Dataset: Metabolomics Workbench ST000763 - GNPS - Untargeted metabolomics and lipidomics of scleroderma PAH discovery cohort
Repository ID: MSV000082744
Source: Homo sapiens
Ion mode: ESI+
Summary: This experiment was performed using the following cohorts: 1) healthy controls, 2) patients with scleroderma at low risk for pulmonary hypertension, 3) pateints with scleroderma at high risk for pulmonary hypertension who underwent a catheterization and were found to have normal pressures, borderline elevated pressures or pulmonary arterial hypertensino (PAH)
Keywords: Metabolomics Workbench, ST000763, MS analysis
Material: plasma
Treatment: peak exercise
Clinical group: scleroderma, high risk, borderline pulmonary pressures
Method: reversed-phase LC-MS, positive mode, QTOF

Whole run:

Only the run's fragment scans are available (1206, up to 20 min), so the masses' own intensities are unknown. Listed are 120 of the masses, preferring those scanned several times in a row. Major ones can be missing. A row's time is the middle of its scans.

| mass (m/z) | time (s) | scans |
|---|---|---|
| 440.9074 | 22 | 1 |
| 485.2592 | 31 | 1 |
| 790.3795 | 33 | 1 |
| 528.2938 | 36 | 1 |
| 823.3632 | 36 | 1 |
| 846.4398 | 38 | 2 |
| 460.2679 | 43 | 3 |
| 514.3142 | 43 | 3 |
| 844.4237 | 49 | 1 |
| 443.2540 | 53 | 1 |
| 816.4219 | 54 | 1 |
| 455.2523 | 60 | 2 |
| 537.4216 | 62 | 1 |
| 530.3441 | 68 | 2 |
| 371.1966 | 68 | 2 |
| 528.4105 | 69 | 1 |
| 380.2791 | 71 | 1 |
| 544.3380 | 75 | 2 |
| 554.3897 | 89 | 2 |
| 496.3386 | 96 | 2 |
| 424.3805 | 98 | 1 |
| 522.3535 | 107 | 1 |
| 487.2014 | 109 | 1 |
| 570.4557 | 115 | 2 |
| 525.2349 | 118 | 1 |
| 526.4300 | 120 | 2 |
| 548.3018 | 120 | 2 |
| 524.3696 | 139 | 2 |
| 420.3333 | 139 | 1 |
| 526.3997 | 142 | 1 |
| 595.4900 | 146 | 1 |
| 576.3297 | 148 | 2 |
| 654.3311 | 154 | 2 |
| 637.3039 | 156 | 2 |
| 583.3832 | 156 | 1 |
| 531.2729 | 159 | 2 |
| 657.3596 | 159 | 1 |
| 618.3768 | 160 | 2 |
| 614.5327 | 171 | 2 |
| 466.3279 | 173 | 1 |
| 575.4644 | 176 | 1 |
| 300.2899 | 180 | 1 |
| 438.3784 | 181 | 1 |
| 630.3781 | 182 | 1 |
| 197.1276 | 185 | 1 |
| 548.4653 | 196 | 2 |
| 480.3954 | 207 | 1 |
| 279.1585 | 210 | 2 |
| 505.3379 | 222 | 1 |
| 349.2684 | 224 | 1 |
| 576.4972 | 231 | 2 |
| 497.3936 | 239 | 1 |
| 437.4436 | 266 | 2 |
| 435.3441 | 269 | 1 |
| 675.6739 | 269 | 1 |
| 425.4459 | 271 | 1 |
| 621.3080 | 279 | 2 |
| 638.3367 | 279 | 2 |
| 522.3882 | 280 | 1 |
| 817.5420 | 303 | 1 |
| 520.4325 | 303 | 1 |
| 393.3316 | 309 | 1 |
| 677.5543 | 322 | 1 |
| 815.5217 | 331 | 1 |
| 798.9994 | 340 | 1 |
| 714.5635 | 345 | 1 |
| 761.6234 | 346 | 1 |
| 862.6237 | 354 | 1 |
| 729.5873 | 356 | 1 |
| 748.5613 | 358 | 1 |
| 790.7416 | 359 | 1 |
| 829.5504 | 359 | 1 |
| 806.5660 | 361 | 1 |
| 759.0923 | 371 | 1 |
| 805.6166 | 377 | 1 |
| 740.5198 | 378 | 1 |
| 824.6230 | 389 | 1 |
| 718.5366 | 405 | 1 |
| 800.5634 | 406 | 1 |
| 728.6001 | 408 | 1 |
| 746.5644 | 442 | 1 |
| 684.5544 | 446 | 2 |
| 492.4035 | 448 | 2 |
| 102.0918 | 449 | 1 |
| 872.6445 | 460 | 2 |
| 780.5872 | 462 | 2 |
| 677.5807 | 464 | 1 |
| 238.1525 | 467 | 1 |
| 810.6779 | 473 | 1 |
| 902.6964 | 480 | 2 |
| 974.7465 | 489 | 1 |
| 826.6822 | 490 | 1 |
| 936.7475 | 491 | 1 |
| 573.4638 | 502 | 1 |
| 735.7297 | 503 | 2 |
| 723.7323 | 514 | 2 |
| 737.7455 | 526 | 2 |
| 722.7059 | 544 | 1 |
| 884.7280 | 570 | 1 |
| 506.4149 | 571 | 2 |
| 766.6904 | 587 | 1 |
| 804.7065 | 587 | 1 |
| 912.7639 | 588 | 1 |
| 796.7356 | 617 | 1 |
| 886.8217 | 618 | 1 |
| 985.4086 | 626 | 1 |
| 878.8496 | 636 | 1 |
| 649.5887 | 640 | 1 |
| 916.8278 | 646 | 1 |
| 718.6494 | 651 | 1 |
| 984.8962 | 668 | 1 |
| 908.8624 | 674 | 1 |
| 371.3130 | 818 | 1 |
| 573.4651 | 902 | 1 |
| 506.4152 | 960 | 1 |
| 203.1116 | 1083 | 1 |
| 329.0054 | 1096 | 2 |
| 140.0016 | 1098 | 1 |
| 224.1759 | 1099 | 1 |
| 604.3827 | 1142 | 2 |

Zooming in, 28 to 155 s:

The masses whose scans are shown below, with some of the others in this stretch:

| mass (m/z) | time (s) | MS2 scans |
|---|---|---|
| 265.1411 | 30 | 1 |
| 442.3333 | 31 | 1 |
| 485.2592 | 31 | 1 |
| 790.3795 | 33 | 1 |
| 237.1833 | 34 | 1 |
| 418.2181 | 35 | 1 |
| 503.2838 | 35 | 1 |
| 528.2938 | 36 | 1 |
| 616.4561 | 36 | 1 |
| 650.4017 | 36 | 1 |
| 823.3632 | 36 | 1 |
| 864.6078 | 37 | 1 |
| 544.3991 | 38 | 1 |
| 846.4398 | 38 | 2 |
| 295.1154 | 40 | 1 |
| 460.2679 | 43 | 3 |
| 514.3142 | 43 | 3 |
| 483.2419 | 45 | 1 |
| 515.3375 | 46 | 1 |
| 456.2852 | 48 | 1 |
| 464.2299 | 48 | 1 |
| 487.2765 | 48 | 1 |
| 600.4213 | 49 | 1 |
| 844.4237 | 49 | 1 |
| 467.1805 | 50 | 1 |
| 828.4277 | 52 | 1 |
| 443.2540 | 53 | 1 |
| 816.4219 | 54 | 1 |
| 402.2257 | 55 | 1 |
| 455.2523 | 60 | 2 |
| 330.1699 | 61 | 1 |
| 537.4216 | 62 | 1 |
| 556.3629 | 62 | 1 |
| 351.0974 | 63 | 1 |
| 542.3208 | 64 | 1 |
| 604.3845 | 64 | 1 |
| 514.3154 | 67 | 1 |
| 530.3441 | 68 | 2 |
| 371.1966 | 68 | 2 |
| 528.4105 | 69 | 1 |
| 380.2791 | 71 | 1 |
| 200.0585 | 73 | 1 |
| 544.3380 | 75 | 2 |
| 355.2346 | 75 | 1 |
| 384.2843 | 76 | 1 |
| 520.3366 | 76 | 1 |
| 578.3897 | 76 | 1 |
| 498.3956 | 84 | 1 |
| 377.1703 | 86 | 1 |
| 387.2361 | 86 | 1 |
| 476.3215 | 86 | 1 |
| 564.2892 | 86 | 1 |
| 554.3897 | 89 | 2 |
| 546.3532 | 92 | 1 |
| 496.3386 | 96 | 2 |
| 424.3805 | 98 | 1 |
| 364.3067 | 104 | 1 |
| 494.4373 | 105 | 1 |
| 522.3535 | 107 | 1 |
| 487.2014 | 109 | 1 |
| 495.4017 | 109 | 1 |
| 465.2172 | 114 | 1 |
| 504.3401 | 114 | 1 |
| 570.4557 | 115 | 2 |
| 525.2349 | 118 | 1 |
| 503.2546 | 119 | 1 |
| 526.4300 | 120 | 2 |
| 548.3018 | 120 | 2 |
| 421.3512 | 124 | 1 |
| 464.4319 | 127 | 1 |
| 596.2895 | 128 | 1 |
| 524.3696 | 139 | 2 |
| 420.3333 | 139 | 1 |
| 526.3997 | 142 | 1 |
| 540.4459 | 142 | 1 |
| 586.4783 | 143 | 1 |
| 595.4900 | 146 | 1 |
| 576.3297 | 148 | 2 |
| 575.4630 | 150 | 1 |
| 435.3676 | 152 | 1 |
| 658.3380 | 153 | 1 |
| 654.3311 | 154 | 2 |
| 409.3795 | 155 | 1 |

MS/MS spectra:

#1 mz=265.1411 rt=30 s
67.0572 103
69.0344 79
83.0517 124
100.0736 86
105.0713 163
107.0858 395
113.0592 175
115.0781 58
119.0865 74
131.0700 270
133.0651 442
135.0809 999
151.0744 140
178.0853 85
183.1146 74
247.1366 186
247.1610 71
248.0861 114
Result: Small ions: 107.0858 C8H11+, 69.0344 C4H5O+. Tentative formulas, best first: C15H21O4+, score 0.23. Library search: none.

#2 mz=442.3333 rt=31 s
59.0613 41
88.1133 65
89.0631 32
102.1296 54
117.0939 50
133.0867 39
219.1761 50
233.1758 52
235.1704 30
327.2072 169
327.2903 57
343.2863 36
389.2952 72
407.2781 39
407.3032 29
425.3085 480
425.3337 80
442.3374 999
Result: Precursor loses NH3 to 425.3085. Small ions: 59.0613 C2H7N2+. No formula scored well. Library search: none.

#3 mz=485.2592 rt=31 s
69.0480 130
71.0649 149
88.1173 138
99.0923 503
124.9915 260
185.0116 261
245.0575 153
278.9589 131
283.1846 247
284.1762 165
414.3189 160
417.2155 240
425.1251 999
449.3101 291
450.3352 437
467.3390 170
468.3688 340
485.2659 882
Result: Small ions: 99.0923 C5H11N2+. No formula scored well. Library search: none.

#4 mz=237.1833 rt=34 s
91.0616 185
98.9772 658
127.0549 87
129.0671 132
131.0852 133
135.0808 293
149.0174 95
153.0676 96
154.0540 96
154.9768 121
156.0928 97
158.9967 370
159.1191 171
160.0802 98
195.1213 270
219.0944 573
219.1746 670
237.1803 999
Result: No formula scored well. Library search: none.

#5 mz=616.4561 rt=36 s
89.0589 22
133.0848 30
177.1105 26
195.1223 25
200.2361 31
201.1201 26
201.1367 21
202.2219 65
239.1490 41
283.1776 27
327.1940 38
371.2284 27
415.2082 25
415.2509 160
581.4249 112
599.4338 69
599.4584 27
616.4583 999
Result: Precursor loses NH3 to 599.4338. Small ions: 89.0589 C4H9O2+. No formula scored well. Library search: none.

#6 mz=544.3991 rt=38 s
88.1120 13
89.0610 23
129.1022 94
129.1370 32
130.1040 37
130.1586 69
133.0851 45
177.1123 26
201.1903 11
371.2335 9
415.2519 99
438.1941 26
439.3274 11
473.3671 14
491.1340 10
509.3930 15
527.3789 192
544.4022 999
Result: Ion formula probably C26H58NO10+. (p = 0.68).
Peak formulas, by exact mass: 544.4022 C26H58NO10+ (precursor) | 527.3789 C26H55O10+ | 439.3274 C22H47O8+ | 415.2519 C18H39O10+ | 177.1123 C8H17O4+ | 133.0851 C6H13O3+

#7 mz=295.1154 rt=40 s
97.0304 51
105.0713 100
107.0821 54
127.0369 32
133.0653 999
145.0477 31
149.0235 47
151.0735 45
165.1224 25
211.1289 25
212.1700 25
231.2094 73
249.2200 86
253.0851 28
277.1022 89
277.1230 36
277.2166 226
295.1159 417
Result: Ion formula probably C15H19O6+. A better scan would help confirm this. (p = 0.61).
Peak formulas, by exact mass: 295.1159 C15H19O6+ (precursor) | 149.0235 C8H5O3+ | 133.0653 C9H9O+

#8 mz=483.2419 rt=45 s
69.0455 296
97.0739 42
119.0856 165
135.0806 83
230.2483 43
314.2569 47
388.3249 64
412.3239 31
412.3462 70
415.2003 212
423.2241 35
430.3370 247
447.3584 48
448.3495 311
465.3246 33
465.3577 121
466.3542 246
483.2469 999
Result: Precursor loses C2H4O2 to 423.2241. Small ions: 119.0856 C9H11+, 69.0455 C3H5N2+. No formula scored well. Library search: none.

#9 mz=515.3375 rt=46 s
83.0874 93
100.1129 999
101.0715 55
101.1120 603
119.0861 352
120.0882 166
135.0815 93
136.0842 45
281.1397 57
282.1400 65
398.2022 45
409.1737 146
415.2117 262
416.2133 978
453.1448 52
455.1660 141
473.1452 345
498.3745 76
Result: Small ions: 135.0815 C9H11O+, 119.0861 C9H11+, 101.0715 C4H9N2O+, 100.1129 C6H14N+. No formula scored well. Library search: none.

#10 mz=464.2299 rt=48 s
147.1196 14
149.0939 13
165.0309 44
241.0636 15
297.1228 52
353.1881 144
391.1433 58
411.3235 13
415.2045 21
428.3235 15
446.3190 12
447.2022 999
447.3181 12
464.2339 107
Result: Precursor loses NH3 to 447.2022. Tentative formulas, best first: C25H35KN3O3+, score 0.79; C28H31N3NaO2+, score 0.12. The first would be C25H35N3O3 as [M+K]+. Under C25H35KN3O3+: peaks explained: 447.2022 C25H32KN2O3+, 391.1433 C21H24KN2O3+, 165.0309 C7H10KO2+. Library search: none.

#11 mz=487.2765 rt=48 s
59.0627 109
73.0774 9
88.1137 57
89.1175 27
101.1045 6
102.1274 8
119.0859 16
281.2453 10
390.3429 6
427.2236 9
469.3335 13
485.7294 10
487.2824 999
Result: Small ions: 119.0859 C9H11+, 102.1274 C6H16N+. No formula scored well. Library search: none.

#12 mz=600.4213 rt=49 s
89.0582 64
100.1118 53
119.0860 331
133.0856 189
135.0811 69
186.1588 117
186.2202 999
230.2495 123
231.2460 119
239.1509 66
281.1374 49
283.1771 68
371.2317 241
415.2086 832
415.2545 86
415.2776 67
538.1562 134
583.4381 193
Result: Small ions: 135.0811 C9H11O+, 119.0860 C9H11+, 100.1118 C6H14N+. No formula scored well. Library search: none.

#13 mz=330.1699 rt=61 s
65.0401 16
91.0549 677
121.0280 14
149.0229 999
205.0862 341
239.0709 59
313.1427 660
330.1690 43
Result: [M+NH4]+ of C19H20O4: Benzyl butyl phthalate, CCCCOC(=O)c1ccccc1C(=O)OCc1ccccc1, or an isomer much like it. (p = 0.99).
Peak formulas, by exact mass: 330.1690 C19H24NO4+ (precursor) | 313.1427 C19H21O4+ | 205.0862 C12H13O3+ | 149.0229 C8H5O3+ | 91.0549 C7H7+

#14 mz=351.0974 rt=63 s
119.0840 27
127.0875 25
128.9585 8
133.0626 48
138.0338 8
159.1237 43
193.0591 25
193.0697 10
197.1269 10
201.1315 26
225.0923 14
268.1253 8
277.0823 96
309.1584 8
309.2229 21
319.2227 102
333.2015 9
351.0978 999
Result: Elutes with scan 13, and the two masses fit one molecule, C19H20O4, as [M+NH4]+ there and [M+K]+ here. So this ion is probably C19H20KO4+.

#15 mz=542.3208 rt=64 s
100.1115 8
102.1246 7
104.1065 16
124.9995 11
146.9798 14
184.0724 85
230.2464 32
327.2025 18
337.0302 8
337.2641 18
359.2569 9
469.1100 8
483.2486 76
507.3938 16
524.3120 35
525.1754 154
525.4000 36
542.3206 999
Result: Ion formula probably C28H49NO7P+. (p = 0.54).
Peak formulas, by exact mass: 542.3206 C28H49NO7P+ (precursor) | 524.3120 C28H47NO6P+ | 483.2486 C25H40O7P+ | 359.2569 C23H35O3+ | 230.2464 C14H32NO+ | 184.0724 C5H15NO4P+ | 124.9995 C2H6O4P+ | 104.1065 C5H14NO+ | 100.1115 C6H14N+

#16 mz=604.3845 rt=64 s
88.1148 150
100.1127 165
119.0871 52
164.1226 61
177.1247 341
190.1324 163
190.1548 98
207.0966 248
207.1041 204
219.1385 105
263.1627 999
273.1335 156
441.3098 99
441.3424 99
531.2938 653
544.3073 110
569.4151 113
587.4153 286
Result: Ion formula probably C34H54NO8+. (p = 0.73).
Peak formulas, by exact mass: 531.2938 C30H43O8+ | 273.1335 C13H21O6+ | 263.1627 C16H23O3+ | 219.1385 C14H19O2+ | 207.1041 C15H13N+•

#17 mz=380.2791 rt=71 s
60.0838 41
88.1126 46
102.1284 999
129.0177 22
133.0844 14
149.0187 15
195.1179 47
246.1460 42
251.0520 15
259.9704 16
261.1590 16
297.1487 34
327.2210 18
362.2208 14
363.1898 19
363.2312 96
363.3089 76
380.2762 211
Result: Tentative formulas, best first: C22H38NO4+, score 0.56. Under C22H38NO4+: peaks explained: 195.1179 C15H15+, 102.1284 C6H16N+, 88.1126 C5H14N+. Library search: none.

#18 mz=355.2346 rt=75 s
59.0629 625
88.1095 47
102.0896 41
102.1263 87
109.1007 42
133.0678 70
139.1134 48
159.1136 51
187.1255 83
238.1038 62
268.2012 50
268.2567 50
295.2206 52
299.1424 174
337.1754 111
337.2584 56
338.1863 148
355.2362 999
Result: Ion formula probably C22H31N2O2+. This ion alone may not settle the call.

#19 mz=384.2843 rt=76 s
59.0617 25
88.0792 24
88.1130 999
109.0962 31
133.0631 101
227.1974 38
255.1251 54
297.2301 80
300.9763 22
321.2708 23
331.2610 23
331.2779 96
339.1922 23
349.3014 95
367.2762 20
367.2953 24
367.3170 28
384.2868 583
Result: Small ions: 88.1130 C5H14N+. Tentative formulas, best first: C20H38N3O4+, score 0.09. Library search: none.

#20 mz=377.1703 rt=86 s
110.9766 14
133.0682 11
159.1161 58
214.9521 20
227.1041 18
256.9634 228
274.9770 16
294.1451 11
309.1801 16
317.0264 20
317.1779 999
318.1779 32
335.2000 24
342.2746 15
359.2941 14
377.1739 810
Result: Ion formula probably C22H26NaO4+. This ion alone may not settle the call. Some main peaks are unassigned, so the spectrum may be mixed.

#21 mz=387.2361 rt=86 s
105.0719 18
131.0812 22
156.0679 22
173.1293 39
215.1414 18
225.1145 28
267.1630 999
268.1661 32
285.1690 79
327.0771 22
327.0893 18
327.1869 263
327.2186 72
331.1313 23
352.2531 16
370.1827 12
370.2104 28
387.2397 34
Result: Tentative formulas, best first: C21H31N4O3+, score 0.14. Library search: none.

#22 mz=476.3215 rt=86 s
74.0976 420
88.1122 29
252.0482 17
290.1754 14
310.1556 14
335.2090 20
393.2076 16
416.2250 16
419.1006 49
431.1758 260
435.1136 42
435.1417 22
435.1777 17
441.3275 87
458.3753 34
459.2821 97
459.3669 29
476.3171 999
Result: Small ions: 88.1122 C5H14N+, 74.0976 C4H12N+. No formula scored well. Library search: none.

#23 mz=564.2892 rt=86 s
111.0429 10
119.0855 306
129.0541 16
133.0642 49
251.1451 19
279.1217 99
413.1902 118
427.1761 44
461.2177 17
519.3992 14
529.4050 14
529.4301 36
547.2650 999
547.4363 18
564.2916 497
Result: Ion formula probably C33H42NO7+. (p = 0.57).
Peak formulas, by exact mass: 564.2916 C33H42NO7+ (precursor) | 547.2650 C33H39O7+ | 427.1761 C24H27O7+ | 279.1217 C15H19O5+ | 133.0642 C9H9O+ | 119.0855 C9H11+

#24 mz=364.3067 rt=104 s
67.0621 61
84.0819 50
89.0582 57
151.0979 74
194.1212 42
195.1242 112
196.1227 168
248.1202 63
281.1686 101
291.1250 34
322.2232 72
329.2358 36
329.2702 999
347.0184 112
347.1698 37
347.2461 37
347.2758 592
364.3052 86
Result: Precursor loses H2O + NH3 to 329.2702. Small ions: 84.0819 C5H10N+. No formula scored well. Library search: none.

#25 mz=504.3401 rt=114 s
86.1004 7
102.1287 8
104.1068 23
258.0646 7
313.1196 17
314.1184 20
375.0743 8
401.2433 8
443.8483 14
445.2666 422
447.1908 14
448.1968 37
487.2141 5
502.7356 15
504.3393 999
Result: Ion formula probably C24H52NNaO6P+. (p = 0.62).
Peak formulas, by exact mass: 504.3393 C24H52NNaO6P+ (precursor) | 445.2666 C21H43NaO6P+ | 104.1068 C5H14NO+

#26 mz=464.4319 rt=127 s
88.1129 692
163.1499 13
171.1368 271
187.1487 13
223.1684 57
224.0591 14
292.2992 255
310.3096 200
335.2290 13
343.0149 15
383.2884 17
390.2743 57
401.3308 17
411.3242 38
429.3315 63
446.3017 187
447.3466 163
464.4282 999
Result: Small ions: 88.1129 C5H14N+. No formula scored well. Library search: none.

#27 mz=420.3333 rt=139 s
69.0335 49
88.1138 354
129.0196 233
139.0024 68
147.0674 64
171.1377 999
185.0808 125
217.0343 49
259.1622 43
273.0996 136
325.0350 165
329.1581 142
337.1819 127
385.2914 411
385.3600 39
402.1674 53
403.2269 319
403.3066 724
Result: Ion formula probably C22H46NO6+. A better scan would help confirm this.

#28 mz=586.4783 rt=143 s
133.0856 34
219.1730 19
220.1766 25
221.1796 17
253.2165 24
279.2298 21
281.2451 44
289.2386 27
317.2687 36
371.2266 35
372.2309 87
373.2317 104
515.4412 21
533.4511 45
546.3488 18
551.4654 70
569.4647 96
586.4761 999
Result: No formula scored well. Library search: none.

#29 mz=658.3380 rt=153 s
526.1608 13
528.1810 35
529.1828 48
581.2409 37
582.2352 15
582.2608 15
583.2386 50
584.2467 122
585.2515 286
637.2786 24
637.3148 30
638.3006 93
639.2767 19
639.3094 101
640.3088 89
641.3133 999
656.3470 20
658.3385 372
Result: Precursor loses NH3 to 641.3133. Tentative formulas, best first: C32H52NO13+, score 0.23; C36H52NO8S+, score 0.16. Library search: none.

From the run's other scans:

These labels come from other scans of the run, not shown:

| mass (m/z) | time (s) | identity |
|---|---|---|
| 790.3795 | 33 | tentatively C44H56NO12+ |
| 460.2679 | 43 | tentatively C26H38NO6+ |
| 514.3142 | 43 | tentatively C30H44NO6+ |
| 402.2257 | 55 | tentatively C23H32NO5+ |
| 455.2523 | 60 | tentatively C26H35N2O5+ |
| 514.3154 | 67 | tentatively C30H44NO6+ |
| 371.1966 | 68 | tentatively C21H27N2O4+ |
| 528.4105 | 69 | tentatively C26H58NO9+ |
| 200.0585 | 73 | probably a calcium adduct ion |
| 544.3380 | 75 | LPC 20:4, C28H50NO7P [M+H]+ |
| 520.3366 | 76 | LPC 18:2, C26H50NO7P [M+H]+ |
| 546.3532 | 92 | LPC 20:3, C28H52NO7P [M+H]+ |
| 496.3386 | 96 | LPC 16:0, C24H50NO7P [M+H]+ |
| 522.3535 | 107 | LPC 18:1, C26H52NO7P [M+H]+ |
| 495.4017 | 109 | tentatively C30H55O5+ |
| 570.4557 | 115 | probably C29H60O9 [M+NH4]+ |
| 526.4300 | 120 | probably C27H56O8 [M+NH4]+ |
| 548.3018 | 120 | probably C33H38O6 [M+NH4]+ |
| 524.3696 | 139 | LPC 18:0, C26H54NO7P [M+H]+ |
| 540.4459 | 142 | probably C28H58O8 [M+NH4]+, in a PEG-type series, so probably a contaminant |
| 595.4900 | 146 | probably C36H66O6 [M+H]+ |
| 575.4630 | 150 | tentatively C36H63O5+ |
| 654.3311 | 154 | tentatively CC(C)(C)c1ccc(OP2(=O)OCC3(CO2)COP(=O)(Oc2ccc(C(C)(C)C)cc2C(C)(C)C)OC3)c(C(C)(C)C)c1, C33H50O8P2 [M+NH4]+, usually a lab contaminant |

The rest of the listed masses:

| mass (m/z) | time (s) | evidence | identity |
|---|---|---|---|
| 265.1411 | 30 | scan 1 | unlabelled |
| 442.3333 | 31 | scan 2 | unlabelled |
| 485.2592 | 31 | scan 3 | unlabelled |
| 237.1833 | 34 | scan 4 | unlabelled |
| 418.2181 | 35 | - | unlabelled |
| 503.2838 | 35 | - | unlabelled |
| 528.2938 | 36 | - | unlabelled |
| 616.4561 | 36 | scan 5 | unlabelled |
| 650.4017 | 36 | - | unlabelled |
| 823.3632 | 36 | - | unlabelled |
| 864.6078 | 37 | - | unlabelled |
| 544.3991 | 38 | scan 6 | tentatively C26H58NO10+ |
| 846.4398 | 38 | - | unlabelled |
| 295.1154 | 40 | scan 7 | tentatively C15H19O6+ |
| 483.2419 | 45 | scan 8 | unlabelled |
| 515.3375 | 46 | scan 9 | unlabelled |
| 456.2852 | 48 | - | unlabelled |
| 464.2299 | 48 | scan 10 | unlabelled |
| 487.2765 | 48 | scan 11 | unlabelled |
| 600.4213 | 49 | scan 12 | unlabelled |
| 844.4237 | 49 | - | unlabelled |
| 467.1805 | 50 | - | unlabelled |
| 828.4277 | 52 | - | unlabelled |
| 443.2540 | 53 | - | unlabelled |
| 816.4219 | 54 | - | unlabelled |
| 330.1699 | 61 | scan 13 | Benzyl butyl phthalate or an isomer, C19H20O4 [M+NH4]+, usually a lab contaminant |
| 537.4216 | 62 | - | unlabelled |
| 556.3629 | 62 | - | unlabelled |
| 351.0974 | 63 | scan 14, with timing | probably [M+K]+ of the molecule that gives 330.1699 (Benzyl butyl phthalate or an isomer), usually a lab contaminant |
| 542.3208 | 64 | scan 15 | tentatively C28H49NO7P+ |
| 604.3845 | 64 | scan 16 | tentatively C34H54NO8+ |
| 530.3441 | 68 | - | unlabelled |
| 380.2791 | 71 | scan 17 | unlabelled |
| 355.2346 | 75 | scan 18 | tentatively C22H31N2O2+ |
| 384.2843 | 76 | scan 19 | unlabelled |
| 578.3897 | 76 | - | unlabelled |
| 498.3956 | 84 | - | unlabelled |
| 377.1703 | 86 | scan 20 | tentatively C22H26NaO4+ (the spectrum may be mixed) |
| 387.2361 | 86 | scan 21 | unlabelled |
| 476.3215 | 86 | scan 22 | unlabelled |
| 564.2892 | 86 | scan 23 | tentatively C33H42NO7+ |
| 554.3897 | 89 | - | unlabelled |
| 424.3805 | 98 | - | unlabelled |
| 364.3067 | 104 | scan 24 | unlabelled |
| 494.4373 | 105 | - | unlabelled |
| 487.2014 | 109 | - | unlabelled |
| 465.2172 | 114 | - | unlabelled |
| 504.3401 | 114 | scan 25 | tentatively C24H52NNaO6P+ |
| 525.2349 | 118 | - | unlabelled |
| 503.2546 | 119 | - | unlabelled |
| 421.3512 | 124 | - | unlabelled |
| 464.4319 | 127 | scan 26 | unlabelled |
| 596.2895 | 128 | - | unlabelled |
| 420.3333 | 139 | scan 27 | tentatively C22H46NO6+ |
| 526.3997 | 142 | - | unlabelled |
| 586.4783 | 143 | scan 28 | unlabelled |
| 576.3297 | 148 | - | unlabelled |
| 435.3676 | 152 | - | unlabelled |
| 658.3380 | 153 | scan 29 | unlabelled |
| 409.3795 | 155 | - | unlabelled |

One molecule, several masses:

- At 61 s, 2 masses probably come from one molecule, Benzyl butyl phthalate or an isomer (C19H20O4), usually a lab contaminant: 330.1699 [M+NH4]+ and 351.0974 [M+K]+.